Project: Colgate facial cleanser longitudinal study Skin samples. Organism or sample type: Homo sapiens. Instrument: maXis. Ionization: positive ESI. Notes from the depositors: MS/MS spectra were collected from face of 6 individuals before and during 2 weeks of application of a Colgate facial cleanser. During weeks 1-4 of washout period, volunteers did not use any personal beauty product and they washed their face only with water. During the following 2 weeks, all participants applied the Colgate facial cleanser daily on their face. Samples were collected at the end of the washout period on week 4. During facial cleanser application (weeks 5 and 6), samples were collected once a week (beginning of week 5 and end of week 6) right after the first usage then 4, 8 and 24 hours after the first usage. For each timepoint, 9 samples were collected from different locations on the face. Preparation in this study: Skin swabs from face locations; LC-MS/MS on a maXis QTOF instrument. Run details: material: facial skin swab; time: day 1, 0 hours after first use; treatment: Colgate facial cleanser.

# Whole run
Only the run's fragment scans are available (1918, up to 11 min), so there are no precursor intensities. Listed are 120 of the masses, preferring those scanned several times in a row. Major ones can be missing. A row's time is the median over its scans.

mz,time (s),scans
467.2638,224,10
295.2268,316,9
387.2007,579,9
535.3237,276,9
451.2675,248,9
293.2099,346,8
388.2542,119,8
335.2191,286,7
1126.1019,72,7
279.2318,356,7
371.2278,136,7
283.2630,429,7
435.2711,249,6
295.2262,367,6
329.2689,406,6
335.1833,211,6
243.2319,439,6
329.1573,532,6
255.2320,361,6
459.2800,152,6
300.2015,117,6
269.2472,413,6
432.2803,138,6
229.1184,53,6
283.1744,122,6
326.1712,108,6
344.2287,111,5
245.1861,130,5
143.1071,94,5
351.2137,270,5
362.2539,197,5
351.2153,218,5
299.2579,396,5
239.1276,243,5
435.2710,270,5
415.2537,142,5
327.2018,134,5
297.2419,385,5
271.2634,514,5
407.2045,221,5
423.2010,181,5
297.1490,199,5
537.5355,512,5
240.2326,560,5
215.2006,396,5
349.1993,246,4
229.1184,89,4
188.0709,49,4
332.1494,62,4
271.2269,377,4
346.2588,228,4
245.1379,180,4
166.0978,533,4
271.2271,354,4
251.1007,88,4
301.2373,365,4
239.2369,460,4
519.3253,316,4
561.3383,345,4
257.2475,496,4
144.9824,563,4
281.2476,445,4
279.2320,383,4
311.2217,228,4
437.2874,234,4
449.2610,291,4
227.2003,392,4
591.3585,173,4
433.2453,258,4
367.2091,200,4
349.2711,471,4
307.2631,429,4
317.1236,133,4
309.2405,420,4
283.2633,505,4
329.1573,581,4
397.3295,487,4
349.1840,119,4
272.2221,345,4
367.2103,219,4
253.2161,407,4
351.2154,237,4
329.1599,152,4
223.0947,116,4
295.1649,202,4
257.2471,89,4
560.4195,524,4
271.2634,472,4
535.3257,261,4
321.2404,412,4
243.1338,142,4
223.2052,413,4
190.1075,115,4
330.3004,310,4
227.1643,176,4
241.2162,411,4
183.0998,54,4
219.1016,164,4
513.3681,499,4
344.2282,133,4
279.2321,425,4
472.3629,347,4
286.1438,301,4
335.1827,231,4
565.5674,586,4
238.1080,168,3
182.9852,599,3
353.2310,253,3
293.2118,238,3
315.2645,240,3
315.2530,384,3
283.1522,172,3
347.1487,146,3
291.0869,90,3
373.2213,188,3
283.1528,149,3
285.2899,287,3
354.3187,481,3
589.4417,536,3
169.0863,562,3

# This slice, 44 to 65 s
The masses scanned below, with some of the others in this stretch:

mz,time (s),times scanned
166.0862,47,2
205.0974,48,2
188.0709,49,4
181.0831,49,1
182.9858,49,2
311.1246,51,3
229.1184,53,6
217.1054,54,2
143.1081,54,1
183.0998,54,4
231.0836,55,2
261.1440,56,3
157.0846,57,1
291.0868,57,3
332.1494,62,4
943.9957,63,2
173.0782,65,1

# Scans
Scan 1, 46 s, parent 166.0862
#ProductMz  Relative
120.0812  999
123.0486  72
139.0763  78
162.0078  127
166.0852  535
C9H12NO2+; most likely C9H11NO2 as [M+H]+. No structure assigned.
Peaks: 120.0812: C8H10N+ (CH2O2 lost); 139.0763: C8H11O2+ (HCN lost); 166.0852: C9H12NO2+ (precursor)
Structure candidates for C9H11NO2 [M+H]+, most likely first: Phenylalanine, NC(Cc1ccccc1)C(=O)O 37%; other 63%

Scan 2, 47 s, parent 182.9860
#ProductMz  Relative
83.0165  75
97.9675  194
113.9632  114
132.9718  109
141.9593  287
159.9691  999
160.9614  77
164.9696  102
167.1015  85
Reads as inorganic or metal-containing ion.

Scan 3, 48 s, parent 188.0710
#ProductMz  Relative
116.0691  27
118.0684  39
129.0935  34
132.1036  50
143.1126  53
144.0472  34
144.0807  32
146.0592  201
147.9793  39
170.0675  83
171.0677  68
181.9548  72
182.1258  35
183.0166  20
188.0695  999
Composition C11H10NO2+; not identified further.

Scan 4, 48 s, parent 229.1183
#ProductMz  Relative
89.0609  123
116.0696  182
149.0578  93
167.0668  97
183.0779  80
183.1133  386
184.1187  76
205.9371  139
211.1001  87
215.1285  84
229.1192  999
C10H17N2O4+; most likely C10H16N2O4 as [M+H]+. No structure assigned.
Peaks: 89.0609: C4H9O2+; 116.0696: C5H10NO2+; 183.1133: C9H15N2O2+ (CH2O2 lost); 229.1192: C10H17N2O4+ (precursor)

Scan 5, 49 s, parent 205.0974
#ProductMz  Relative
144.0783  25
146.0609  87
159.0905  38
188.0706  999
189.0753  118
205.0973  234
Composition C11H13N2O2+; not identified further. Class: Indoles and derivatives.
Peaks: 146.0609: C9H8NO+ (C2H5NO lost); 188.0706: C11H10NO2+ (NH3 lost); 205.0973: C11H13N2O2+ (precursor)

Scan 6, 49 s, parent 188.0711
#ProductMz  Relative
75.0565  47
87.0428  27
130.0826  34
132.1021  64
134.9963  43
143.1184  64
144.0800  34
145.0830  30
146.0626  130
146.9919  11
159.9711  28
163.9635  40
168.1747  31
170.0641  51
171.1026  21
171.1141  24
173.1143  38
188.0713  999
Composition C11H10NO2+; not identified further. This scan alone may not settle the call.

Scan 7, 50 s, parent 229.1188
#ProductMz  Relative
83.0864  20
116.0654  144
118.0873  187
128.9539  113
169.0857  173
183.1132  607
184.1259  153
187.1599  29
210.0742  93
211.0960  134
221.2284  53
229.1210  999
Neutral losses: CH2O2 to 183.1132. Low-mass fragments fit 118.0873 C5H12NO2+. Tentative formulas, best first: C10H17N2O4+ 0.48. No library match.

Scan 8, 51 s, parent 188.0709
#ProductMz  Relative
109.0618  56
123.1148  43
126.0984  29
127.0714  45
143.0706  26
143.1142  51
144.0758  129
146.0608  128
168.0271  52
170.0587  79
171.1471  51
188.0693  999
Composition C11H10NO2+; not identified further.

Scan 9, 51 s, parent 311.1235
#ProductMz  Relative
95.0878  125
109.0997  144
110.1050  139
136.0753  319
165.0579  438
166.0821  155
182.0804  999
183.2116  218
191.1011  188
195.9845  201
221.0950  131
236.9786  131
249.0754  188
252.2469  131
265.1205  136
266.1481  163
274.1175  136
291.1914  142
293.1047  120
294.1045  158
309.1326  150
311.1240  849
Likely Glutamyltyrosine, NC(CCC(=O)NC(Cc1ccc(O)cc1)C(=O)O)C(=O)O or a close isomer (C14H18N2O6, [M+H]+). Class: Carboxylic acids and derivatives.
Peaks: 109.0997: C8H13+; 136.0753: C8H10NO+; 182.0804: C9H12NO3+; 191.1011: C7H15N2O4+; 249.0754: C13H13O5+ (CH6N2O lost); 311.1240: C14H19N2O6+ (precursor)
Structure candidates for C14H18N2O6 [M+H]+, most likely first: Glutamyltyrosine, NC(CCC(=O)NC(Cc1ccc(O)cc1)C(=O)O)C(=O)O 41%; alpha-Glutamyl-Tyrosine, NC(CCC(=O)O)C(=O)NC(Cc1ccc(O)cc1)C(=O)O 13%; other 46%

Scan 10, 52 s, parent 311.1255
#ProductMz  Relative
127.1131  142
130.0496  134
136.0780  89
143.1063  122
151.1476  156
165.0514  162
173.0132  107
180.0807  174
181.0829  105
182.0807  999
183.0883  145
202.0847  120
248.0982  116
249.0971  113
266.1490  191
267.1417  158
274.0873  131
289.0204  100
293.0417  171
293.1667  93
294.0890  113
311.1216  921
Tentatively Glutamyltyrosine, NC(CCC(=O)NC(Cc1ccc(O)cc1)C(=O)O)C(=O)O or a related isomer (C14H18N2O6, [M+H]+). This scan alone may not settle the call.
Peaks: 130.0496: C5H8NO3+; 143.1063: C8H15O2+; 151.1476: C11H19+; 165.0514: C4H9N2O5+; 180.0807: C13H10N+; 181.0829: C5H13N2O5+; 182.0807: C9H12NO3+; 202.0847: C12H12NO2+; 311.1216: C14H19N2O6+ (precursor)
Structure candidates for C14H18N2O6 [M+H]+, most likely first: Glutamyltyrosine, NC(CCC(=O)NC(Cc1ccc(O)cc1)C(=O)O)C(=O)O 17%; alpha-Glutamyl-Tyrosine, NC(CCC(=O)O)C(=O)NC(Cc1ccc(O)cc1)C(=O)O 5%; other 78%

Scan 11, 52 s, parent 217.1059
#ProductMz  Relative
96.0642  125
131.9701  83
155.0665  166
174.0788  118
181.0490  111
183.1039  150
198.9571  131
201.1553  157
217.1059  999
Tentative composition C6H13N6O3+. This scan alone may not settle the call.

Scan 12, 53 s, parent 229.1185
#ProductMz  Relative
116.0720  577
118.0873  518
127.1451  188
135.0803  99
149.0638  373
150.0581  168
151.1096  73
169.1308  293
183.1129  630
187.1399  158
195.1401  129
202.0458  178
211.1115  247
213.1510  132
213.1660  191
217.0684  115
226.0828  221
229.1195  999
C10H17N2O4+; most likely C10H16N2O4 as [M+H]+. No structure assigned.

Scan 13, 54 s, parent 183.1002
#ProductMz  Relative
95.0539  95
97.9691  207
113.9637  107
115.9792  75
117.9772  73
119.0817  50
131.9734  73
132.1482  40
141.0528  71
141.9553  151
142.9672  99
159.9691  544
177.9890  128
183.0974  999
Reads as inorganic or metal-containing ion.

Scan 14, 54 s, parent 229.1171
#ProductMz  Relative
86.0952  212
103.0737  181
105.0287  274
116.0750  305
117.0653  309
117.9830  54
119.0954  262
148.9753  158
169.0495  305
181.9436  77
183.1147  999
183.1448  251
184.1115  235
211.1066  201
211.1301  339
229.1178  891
Composition C10H17N2O4+; not identified further. This scan alone may not settle the call.

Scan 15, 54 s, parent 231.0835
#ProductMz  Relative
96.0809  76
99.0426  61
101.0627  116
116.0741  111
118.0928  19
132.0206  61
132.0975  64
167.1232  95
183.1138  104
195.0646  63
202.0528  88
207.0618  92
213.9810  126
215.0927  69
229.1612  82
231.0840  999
Neutral losses: C5H8O4 to 99.0426. Low-mass fragments fit 96.0809 C6H10N+. No confident formula. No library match.

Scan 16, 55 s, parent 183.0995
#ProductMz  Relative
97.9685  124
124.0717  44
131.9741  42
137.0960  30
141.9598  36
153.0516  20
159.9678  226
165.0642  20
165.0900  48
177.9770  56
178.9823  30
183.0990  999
Reads as inorganic or metal-containing ion. This scan alone may not settle the call.

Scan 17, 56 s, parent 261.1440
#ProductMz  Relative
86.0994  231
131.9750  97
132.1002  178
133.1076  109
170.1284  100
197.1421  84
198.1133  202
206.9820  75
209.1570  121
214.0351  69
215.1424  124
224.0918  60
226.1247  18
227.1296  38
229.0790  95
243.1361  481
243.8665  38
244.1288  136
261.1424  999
Tentative composition C11H21N2O5+.

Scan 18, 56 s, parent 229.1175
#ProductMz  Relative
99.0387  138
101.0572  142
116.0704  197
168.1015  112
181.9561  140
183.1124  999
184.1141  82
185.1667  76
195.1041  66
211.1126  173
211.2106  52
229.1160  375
C10H17N2O4+; most likely C10H16N2O4 as [M+H]+. No structure assigned. Class: Carboxylic acids and derivatives. This scan alone may not settle the call.
Peaks: 116.0704: C5H10NO2+; 168.1015: C9H14NO2+ (CH3NO2 lost); 183.1124: C9H15N2O2+ (CH2O2 lost); 229.1160: C10H17N2O4+ (precursor)
Structure candidates for C10H16N2O4 [M+H]+, most likely first: Pyroglutamylvaline, CC(C)C(NC(=O)C1CCC(=O)N1)C(=O)O 24%; other 76%

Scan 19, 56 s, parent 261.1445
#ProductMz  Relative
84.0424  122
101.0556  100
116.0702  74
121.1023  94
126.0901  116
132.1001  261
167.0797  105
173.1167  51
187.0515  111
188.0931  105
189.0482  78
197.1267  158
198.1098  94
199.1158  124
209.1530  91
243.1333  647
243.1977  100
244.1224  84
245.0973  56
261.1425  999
C11H21N2O5+; most likely C11H20N2O5 as [M+H]+. No structure assigned.

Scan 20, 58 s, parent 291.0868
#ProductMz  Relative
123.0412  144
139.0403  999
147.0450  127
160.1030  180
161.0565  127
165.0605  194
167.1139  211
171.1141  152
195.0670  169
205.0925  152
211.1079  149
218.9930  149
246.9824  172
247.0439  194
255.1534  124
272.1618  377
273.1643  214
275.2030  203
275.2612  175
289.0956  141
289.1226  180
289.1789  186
C15H15O6+; most likely C15H14O6 as [M+H]+. No structure assigned. Much of the strong signal is not assigned to this ion.

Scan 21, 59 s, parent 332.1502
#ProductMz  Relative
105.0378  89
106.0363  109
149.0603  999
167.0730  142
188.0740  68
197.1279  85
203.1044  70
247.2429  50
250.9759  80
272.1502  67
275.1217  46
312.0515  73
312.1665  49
Tentative composition C18H22NO5+.
Peaks: 149.0603: C9H9O2+
Structure candidates for C18H18O5 [M+NH4]+, most likely first: Diethylene glycol dibenzoate, O=C(OCCOCCOC(=O)c1ccccc1)c1ccccc1 24%; other 76%

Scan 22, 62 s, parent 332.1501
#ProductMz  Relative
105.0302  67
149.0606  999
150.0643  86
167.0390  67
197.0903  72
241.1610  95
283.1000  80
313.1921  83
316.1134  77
Likely Diethylene glycol dibenzoate, O=C(OCCOCCOC(=O)c1ccccc1)c1ccccc1 (C18H18O5, [M+NH4]+). Class: Benzene and substituted derivatives. This scan alone may not settle the call.
Peaks: 149.0606: C9H9O2+
Structure candidates for C18H18O5 [M+NH4]+, most likely first: Diethylene glycol dibenzoate, O=C(OCCOCCOC(=O)c1ccccc1)c1ccccc1 88%; other 12%

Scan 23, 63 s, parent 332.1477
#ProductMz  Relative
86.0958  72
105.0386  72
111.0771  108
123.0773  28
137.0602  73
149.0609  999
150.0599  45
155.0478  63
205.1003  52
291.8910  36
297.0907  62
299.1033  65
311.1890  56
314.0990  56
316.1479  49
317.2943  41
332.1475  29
Tentative composition C18H22NO5+. This scan alone may not settle the call.

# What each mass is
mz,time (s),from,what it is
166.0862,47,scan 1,probably C9H11NO2 [M+H]+
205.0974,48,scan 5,C11H13N2O2+
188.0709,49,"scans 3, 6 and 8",probably C11H10NO2+
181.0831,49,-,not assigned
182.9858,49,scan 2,probably an inorganic or metal-containing ion
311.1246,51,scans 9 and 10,"likely Glutamyltyrosine or an isomer, C14H18N2O6 [M+H]+"
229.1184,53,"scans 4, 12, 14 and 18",probably C10H16N2O4 [M+H]+
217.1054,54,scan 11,tentatively C6H13N6O3+
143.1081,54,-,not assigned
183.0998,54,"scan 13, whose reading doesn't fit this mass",not assigned
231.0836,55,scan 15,not assigned
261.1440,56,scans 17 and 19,probably C11H20N2O5 [M+H]+
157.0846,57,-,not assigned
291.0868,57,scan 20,probably C15H14O6 [M+H]+ (the spectrum may be mixed)
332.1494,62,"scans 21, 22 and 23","likely Diethylene glycol dibenzoate, C18H18O5 [M+NH4]+, usually a lab contaminant"
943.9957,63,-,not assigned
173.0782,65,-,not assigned